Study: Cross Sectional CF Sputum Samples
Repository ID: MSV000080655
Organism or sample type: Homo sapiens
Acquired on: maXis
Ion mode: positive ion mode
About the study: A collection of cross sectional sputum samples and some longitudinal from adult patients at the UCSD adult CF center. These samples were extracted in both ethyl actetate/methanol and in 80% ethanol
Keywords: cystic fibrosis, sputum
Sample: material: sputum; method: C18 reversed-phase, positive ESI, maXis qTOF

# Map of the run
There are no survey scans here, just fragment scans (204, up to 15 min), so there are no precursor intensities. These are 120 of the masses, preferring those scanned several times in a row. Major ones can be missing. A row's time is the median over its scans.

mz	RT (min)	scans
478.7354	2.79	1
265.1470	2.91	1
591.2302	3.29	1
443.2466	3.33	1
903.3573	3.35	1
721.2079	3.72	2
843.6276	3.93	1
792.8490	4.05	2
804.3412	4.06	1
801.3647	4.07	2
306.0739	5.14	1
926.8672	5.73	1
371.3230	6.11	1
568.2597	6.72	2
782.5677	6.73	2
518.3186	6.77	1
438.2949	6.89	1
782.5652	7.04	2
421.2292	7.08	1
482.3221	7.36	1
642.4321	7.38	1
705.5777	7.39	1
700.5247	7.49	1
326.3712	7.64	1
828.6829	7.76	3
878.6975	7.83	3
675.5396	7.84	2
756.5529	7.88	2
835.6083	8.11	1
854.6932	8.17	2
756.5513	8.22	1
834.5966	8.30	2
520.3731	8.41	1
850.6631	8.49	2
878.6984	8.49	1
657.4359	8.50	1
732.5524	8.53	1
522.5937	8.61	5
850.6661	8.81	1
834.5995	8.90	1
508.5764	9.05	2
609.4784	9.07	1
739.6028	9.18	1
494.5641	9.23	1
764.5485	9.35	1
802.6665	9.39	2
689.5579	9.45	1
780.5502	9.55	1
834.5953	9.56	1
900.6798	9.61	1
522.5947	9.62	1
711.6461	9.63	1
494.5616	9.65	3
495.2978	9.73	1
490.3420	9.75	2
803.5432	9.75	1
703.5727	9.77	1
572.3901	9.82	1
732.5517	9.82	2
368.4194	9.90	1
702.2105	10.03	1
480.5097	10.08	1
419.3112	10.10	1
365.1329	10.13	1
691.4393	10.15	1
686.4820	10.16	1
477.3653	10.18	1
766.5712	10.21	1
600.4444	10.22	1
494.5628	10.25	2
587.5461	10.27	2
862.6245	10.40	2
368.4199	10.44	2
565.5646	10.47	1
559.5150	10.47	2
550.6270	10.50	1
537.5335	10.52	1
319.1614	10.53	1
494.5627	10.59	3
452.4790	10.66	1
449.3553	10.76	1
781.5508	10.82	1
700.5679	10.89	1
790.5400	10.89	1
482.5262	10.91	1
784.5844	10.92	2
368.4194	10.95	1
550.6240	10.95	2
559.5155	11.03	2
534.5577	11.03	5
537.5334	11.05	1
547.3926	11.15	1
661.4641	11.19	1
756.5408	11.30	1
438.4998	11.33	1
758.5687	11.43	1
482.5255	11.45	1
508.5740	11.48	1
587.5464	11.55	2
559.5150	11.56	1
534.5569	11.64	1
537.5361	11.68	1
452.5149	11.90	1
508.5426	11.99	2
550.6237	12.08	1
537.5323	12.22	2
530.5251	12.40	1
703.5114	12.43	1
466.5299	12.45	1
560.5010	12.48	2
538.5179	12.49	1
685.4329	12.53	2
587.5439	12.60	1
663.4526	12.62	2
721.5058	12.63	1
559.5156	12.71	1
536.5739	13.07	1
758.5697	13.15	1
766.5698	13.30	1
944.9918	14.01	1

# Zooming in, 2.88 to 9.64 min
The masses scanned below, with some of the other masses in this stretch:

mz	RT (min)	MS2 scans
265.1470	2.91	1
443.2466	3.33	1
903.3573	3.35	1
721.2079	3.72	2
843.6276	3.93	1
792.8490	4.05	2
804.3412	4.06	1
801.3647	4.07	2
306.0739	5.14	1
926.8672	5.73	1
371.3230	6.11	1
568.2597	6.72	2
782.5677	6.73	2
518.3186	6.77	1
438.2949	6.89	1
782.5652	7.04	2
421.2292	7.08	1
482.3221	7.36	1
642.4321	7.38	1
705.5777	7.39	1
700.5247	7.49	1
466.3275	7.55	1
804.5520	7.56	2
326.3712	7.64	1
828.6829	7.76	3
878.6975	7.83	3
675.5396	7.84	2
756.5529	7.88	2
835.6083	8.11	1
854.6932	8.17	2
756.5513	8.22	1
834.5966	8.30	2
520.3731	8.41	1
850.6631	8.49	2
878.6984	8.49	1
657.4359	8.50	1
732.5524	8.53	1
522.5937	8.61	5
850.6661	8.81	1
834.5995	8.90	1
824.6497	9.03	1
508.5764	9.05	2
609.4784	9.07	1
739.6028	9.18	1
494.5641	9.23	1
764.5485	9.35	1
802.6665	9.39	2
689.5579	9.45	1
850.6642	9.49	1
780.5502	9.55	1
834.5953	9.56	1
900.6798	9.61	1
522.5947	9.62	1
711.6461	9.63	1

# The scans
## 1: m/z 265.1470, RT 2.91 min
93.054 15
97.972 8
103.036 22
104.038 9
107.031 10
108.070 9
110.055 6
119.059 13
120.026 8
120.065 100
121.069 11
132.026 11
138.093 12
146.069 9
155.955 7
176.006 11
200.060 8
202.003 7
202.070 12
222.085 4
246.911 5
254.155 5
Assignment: No confident formula. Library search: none.

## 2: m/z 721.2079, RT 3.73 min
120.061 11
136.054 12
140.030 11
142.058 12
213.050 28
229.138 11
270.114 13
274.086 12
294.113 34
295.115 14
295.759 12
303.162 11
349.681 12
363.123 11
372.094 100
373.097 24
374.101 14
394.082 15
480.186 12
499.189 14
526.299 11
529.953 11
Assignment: Ion formula probably C32H38N6NaO8S2+. A better scan would help confirm this. (p = 0.72).
Peak formulas, by exact mass: 136.054 C3H10N3OS+; 142.058 C3H9N3NaO2+
Ranked candidates for C32H38N6O8S2 [M+Na]+: 0.24 CC1(C)SC(C(NC(=O)C(N)c2ccccc2)C(=O)NC(C(=O)NC2C(=O)N3C2SC(C)(C)C3C(=O)O)c2ccccc2)NC1C(=O)O; 0.76 none of these

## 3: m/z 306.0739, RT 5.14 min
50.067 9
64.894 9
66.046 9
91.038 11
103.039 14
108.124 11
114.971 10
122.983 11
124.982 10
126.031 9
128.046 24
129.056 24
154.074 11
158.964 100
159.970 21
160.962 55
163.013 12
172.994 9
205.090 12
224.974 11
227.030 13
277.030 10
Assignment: No confident formula. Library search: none.

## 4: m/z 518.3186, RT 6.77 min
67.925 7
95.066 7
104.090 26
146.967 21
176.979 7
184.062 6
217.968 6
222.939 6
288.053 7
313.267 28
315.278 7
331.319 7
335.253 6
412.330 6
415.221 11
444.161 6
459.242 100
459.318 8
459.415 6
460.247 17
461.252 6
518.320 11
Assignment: Ion formula probably C24H50NNaO7P+. A better scan would help confirm this. Some main peaks are unassigned, so the spectrum may be mixed.

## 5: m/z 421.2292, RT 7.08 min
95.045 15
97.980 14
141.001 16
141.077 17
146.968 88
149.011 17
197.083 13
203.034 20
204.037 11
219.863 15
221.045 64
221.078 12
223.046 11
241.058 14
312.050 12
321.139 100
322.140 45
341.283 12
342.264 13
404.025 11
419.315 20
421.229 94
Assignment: No confident formula. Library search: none.

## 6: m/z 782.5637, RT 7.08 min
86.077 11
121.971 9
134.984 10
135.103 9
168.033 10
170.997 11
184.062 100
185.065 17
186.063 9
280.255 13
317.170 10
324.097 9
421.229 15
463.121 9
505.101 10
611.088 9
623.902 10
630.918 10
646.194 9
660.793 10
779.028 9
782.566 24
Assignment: Ion formula probably C44H81NO8P+. A better scan would help confirm this.

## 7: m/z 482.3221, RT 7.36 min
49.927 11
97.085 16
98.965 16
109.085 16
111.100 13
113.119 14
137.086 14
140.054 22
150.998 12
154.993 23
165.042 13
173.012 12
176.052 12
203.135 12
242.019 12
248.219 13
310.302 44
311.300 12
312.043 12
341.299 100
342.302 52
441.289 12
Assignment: Ion formula probably C23H49NO7P+. Another ion of the same compound would help confirm this.

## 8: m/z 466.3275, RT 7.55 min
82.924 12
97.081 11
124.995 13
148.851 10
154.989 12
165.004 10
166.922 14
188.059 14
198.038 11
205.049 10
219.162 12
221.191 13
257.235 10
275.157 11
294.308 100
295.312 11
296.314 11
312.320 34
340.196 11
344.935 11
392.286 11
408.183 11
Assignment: Ion formula C23H49NO6P+; adduct and structure open. A better scan would help confirm this.

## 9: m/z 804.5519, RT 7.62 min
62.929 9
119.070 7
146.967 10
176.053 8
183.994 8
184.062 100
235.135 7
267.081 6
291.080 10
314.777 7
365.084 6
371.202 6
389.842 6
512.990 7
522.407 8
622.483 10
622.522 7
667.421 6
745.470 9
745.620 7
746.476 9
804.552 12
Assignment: Ion formula probably C44H80NNaO8P+. (p = 0.56). Class: Glycerophospholipids.
Peak formulas, by exact mass: 119.070 C5H11O3+; 176.053 C4H11NNaO5+; 267.081 C20H11O+; 746.476 C40H70NNaO8P+ (loss of C4H10); 804.552 precursor

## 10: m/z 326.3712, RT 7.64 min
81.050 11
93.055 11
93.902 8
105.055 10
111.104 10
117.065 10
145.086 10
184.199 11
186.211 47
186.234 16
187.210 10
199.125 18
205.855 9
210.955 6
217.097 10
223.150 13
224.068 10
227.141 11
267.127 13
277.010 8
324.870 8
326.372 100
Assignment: No confident formula. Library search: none.

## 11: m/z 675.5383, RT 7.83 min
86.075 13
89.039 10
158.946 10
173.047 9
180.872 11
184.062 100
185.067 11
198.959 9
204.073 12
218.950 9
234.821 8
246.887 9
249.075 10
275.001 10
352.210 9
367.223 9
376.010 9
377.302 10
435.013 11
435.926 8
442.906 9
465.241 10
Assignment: Ion formula probably C37H76N2O6P+. A better scan would help confirm this.

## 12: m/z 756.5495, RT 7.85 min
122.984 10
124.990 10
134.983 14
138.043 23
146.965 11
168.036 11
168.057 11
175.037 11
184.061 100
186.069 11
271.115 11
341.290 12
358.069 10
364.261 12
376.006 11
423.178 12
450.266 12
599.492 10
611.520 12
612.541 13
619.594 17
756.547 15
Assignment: A weak lead: PC 34:3, C42H78NO8P, [M+H]+. A better scan would help confirm this. (p = 0.59).
Peak formulas, by exact mass: 122.984 C2H4O4P+; 175.037 C3H12O6P+; 184.061 C8H10NO4+; 756.547 precursor

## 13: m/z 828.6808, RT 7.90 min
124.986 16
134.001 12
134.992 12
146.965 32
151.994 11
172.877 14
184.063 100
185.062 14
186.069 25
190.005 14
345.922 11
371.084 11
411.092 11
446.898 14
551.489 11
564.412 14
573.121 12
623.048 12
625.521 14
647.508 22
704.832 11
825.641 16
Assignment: Ion formula probably C48H95NO7P+. A better scan would help confirm this.

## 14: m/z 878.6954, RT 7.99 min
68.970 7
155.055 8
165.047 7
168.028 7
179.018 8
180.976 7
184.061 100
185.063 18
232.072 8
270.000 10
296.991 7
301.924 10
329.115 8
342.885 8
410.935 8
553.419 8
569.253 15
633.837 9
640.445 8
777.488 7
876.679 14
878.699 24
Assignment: A weak lead: PC O-44:5, C52H96NO7P, [M+H]+. A better scan would help confirm this. (p = 0.63).
Peak formulas, by exact mass: 168.028 C7H6NO4+; 184.061 C8H10NO4+; 232.072 C9H15NO4P+; 553.419 C29H62O7P+; 878.699 precursor

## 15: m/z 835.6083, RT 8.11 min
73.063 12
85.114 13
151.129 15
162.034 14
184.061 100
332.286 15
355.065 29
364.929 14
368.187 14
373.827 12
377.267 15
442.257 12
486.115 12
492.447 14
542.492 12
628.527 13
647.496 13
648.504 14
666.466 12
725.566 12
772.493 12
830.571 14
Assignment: Ion formula probably C48H85NO8P+. What was isolated is the M+1 isotope of that ion.

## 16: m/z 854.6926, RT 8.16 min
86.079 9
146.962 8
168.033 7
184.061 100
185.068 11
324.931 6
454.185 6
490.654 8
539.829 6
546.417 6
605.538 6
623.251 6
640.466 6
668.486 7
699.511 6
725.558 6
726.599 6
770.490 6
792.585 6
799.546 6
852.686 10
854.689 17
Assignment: Ion formula probably C50H97NO7P+. A better scan would help confirm this. (p = 0.71).
Peak formulas, by exact mass: 184.061 C8H10NO4+; 185.068 C8H11NO4+•; 640.466 C36H67NO6P+

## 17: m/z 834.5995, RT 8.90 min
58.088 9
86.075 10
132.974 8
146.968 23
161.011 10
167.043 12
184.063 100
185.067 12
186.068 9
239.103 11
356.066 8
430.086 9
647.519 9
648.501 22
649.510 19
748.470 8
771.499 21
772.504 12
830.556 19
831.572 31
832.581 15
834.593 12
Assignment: Ion formula probably C48H85NO8P+. A better scan would help confirm this.

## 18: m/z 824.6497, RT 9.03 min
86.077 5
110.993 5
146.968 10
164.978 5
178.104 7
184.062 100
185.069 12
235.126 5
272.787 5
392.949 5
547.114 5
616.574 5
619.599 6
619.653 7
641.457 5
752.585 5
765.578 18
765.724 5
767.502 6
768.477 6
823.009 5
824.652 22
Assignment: Ion formula probably C48H91NO7P+. A better scan would help confirm this.

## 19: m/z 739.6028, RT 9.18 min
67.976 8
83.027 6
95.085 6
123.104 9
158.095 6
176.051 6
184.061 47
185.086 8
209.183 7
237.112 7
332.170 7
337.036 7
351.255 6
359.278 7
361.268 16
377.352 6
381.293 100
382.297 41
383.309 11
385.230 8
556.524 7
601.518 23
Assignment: Ion formula probably C42H84NaO8+. A better scan would help confirm this. Some main peaks are unassigned, so the spectrum may be mixed.

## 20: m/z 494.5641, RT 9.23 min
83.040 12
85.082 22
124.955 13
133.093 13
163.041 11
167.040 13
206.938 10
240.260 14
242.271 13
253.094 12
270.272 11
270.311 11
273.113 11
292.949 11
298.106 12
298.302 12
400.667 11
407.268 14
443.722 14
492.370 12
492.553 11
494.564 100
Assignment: Ion formula probably C34H72N+. A better scan would help confirm this. Some main peaks are unassigned, so the spectrum may be mixed.

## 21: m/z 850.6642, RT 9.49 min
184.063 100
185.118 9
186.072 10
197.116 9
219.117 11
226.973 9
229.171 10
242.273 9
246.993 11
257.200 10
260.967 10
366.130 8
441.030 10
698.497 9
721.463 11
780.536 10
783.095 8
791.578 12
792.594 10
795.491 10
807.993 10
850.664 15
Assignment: Ion formula probably C50H93NO7P+. A better scan would help confirm this. (p = 0.72).
Peak formulas, by exact mass: 185.118 C10H17O3+; 197.116 C11H17O3+; 219.117 C17H15+; 792.594 C46H83NO7P+ (loss of C4H10); 850.664 precursor

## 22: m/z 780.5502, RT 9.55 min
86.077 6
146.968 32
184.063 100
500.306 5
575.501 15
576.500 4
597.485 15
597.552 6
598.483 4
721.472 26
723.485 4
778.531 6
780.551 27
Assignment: C42H80NNaO8P+; most likely C42H80NO8P as [M+Na]+. No structure assigned. (p = 0.88) Class: Glycerophospholipids.

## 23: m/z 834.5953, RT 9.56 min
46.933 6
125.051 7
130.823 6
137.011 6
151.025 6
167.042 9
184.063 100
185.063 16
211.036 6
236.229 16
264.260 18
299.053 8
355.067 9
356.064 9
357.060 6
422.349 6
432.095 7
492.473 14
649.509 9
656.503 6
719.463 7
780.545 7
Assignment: Ion formula C44H84NO13+; adduct and structure open. A better scan would help confirm this. Some main peaks are unassigned, so the spectrum may be mixed.

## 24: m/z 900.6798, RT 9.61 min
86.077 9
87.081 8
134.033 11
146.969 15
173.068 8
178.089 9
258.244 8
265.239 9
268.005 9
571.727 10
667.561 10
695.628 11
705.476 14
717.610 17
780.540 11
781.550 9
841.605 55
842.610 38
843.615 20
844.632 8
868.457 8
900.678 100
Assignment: A weak lead: PC O-44:5, C52H96NO7P, [M+Na]+. Another ion of the same compound would help confirm this. (p = 0.68).
Peak formulas, by exact mass: 87.081 C5H11O+; 258.244 C15H32NO2+; 841.605 C49H87NaO7P+ (loss of C3H9N); 842.610 C49H88NaO7P+•; 843.615 C48H87NNaO7P+•; 900.678 precursor

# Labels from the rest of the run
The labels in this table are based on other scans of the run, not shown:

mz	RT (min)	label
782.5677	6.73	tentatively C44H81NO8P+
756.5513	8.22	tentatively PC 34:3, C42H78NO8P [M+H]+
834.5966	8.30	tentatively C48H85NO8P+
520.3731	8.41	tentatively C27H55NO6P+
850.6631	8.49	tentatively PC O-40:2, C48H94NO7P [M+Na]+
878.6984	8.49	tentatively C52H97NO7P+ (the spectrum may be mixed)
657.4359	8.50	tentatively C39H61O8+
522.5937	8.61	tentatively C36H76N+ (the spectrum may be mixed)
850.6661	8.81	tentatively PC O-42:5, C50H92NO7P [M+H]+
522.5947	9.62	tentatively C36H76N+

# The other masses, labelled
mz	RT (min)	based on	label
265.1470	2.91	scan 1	no label
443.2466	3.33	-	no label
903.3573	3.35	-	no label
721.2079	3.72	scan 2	tentatively C32H38N6NaO8S2+
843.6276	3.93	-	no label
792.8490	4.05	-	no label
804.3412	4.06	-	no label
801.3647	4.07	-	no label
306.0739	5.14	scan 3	no label
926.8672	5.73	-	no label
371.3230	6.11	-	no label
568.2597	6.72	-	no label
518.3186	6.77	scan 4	tentatively C24H50NNaO7P+ (the spectrum may be mixed)
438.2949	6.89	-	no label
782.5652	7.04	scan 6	tentatively C44H81NO8P+
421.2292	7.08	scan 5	no label
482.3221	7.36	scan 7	tentatively C23H49NO7P+
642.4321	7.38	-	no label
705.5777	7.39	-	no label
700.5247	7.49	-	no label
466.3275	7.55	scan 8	probably C23H49NO6P+
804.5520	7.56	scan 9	tentatively C44H80NNaO8P+
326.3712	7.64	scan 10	no label
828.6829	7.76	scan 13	tentatively C48H95NO7P+
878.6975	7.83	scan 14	tentatively PC O-44:5, C52H96NO7P [M+H]+
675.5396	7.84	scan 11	tentatively C37H76N2O6P+
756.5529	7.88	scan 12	tentatively PC 34:3, C42H78NO8P [M+H]+
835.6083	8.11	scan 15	perhaps an isotope peak of C48H85NO8P+
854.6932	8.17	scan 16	tentatively C50H97NO7P+
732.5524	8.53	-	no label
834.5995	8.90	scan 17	tentatively C48H85NO8P+
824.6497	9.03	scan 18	tentatively C48H91NO7P+
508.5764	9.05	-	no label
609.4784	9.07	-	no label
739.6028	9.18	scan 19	tentatively C42H84NaO8+ (the spectrum may be mixed)
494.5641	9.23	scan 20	tentatively C34H72N+ (the spectrum may be mixed)
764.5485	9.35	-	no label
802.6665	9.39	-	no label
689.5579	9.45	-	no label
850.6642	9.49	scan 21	tentatively C50H93NO7P+
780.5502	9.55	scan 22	probably C42H80NO8P [M+Na]+
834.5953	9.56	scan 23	probably C44H84NO13+ (the spectrum may be mixed)
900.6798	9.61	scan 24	tentatively PC O-44:5, C52H96NO7P [M+Na]+
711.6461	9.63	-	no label